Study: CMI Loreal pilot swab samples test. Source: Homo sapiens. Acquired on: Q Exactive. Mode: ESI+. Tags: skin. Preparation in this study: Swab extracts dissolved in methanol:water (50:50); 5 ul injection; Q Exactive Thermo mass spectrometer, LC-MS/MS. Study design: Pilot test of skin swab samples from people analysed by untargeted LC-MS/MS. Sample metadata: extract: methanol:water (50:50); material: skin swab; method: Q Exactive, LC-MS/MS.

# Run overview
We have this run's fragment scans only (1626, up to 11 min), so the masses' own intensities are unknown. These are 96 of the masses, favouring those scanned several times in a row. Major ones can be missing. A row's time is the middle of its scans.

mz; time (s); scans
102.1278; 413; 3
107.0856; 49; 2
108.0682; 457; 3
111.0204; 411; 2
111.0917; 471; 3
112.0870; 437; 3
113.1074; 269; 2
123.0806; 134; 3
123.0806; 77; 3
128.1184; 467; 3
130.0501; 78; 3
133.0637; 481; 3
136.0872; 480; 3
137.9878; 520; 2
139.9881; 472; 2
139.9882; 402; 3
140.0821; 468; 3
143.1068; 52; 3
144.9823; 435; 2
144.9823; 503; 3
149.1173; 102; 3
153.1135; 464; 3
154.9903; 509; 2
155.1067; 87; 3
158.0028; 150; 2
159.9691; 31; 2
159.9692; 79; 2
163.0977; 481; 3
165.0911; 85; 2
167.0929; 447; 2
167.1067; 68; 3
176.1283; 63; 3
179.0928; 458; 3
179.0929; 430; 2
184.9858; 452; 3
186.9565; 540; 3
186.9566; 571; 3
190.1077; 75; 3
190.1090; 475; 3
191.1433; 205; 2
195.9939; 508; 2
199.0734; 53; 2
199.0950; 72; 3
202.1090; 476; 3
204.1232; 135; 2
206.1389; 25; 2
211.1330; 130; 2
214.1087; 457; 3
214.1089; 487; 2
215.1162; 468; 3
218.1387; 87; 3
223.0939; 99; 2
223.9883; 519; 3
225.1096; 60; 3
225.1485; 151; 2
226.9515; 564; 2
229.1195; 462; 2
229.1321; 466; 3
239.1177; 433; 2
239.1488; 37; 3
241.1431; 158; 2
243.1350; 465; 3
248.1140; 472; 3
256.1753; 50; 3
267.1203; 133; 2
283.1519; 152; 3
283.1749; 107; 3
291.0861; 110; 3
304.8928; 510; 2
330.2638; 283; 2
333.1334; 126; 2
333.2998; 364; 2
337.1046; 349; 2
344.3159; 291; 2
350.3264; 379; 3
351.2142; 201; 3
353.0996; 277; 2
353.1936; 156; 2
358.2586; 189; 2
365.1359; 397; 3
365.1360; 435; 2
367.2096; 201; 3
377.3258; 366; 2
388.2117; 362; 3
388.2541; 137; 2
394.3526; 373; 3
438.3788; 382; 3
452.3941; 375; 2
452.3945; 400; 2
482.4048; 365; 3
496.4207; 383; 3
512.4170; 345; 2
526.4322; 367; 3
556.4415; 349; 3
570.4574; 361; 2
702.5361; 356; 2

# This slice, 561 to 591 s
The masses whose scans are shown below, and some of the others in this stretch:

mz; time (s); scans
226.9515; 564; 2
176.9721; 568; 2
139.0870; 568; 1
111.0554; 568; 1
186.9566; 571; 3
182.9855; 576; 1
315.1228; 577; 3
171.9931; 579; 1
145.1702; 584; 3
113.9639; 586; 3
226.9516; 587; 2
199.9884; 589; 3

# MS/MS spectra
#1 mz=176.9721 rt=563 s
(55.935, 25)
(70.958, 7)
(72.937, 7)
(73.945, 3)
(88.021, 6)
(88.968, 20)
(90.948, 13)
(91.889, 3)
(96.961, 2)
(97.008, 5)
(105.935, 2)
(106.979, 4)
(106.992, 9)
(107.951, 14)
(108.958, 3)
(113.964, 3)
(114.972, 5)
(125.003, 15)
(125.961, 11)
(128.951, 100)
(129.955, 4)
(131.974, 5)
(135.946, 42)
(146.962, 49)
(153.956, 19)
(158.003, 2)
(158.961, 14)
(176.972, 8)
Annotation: Likely inorganic or metal-containing ion. Estimated probability 0.80.

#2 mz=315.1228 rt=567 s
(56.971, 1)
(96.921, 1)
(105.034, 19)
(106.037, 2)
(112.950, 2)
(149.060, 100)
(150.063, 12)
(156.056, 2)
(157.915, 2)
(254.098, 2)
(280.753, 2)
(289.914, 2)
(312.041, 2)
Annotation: Tentative composition C18H19O5+. This ion alone may not settle the call. Estimated probability 0.65.
Peaks:
- 105.034: C7H5O+
- 149.060: C9H9O2+

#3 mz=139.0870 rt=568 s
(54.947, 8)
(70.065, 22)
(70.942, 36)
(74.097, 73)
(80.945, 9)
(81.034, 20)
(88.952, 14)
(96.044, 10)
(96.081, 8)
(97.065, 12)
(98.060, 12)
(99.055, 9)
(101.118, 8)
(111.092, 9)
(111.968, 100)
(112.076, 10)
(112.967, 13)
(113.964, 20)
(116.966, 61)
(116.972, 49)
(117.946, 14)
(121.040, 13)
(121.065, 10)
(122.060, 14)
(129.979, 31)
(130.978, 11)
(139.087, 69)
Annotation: Tentative composition C7H11N2O+. The call may need more than this one scan. Some main peaks are unassigned, so the spectrum may be mixed.

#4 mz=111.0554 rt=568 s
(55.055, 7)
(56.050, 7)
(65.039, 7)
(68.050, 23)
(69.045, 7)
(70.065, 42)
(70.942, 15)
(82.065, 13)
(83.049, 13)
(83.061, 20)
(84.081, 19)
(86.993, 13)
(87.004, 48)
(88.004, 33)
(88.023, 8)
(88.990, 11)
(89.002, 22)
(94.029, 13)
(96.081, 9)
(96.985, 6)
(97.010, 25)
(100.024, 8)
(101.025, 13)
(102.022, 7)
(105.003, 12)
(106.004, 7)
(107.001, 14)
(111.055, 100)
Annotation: Composition C5H7N2O+; not identified further. This scan alone may not settle the call.

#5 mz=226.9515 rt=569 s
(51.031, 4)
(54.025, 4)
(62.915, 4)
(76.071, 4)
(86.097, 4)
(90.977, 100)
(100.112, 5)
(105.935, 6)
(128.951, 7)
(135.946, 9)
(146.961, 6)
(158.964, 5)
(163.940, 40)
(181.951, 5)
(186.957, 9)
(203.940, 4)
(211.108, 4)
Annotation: Likely salt cluster ion. Estimated probability 0.80.

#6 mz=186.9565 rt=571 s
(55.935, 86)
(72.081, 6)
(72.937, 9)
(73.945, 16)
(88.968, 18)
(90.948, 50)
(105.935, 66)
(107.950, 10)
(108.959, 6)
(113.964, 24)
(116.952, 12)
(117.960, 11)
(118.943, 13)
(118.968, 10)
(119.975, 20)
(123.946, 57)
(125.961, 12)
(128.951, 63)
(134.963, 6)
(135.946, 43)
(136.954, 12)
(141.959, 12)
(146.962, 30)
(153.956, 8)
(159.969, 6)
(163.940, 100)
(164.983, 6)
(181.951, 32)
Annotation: Likely inorganic or metal-containing ion. Estimated probability 0.80.

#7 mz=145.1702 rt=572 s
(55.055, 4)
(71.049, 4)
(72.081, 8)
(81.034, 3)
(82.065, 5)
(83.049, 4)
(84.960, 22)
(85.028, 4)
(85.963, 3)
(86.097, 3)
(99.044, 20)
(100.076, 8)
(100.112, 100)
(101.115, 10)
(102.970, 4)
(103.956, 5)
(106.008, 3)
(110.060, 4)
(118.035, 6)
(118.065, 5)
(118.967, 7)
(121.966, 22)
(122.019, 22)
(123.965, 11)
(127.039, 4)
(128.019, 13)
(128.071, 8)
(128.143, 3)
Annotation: Likely formula C8H20N2 ([M+H]+, ion C8H21N2+). Some main peaks are unassigned, so the spectrum may be mixed.

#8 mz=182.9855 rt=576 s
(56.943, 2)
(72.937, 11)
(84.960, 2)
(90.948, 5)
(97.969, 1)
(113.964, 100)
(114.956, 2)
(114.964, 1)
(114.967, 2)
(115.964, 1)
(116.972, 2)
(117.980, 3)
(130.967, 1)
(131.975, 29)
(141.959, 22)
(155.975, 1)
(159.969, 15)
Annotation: Likely inorganic or metal-containing ion. Estimated probability 0.80.

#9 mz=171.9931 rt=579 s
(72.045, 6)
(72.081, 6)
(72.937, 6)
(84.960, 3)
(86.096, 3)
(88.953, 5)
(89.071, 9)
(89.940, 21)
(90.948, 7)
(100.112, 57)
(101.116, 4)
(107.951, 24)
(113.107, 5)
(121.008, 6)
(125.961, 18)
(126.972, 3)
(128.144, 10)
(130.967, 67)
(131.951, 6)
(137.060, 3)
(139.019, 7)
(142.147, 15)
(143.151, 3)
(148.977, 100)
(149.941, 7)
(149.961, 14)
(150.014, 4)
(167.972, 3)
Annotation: Likely inorganic or metal-containing ion. Estimated probability 0.80.

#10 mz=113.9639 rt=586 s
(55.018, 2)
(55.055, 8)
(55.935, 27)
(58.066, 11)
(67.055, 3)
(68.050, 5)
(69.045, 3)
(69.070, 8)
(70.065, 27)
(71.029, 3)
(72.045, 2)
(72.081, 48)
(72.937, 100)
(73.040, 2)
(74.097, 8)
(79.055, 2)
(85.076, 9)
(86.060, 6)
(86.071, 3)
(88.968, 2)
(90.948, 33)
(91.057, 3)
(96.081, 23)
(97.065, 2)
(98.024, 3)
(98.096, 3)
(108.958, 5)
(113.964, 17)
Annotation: No confident formula. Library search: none.

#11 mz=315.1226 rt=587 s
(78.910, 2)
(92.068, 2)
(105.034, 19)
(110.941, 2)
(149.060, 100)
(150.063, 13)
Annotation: [M+H]+ of C18H18O5; probably Diethylene glycol dibenzoate, O=C(OCCOCCOC(=O)c1ccccc1)c1ccccc1 or a near isomer. Estimated probability 0.89.
Peaks:
- 105.034: C7H5O+
- 149.060: C9H9O2+
Ranked candidates for C18H18O5 [M+H]+:
- Diethylene glycol dibenzoate, O=C(OCCOCCOC(=O)c1ccccc1)c1ccccc1 0.42
- not listed 0.58

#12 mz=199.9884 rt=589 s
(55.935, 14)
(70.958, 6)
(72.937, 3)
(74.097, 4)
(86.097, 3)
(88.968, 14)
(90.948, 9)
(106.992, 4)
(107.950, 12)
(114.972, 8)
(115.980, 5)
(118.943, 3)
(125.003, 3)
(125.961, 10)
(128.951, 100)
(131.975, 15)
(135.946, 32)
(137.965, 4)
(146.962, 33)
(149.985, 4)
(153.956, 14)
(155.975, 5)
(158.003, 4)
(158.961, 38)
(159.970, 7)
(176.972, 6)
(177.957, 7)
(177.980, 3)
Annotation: Likely inorganic or metal-containing ion. Estimated probability 0.80.

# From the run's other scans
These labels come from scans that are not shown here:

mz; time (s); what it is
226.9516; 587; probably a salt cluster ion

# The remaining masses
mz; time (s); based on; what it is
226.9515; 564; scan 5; probably a salt cluster ion
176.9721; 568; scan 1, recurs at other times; probably an inorganic or metal-containing ion (perhaps background, or a peak's tail)
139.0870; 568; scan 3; tentatively C7H11N2O+ (the spectrum may be mixed)
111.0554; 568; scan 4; probably C5H7N2O+
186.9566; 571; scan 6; probably an inorganic or metal-containing ion
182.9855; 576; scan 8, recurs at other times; probably an inorganic or metal-containing ion (perhaps background, or a peak's tail)
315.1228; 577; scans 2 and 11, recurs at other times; likely Diethylene glycol dibenzoate or an isomer, C18H18O5 [M+H]+, usually a lab contaminant (perhaps background, or a peak's tail)
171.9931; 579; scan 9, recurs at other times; probably an inorganic or metal-containing ion (perhaps background, or a peak's tail)
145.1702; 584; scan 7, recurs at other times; probably C8H20N2 [M+H]+ (the spectrum may be mixed) (perhaps background, or a peak's tail)
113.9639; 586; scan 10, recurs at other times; no label (perhaps background, or a peak's tail)
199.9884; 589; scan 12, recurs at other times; probably an inorganic or metal-containing ion (perhaps background, or a peak's tail)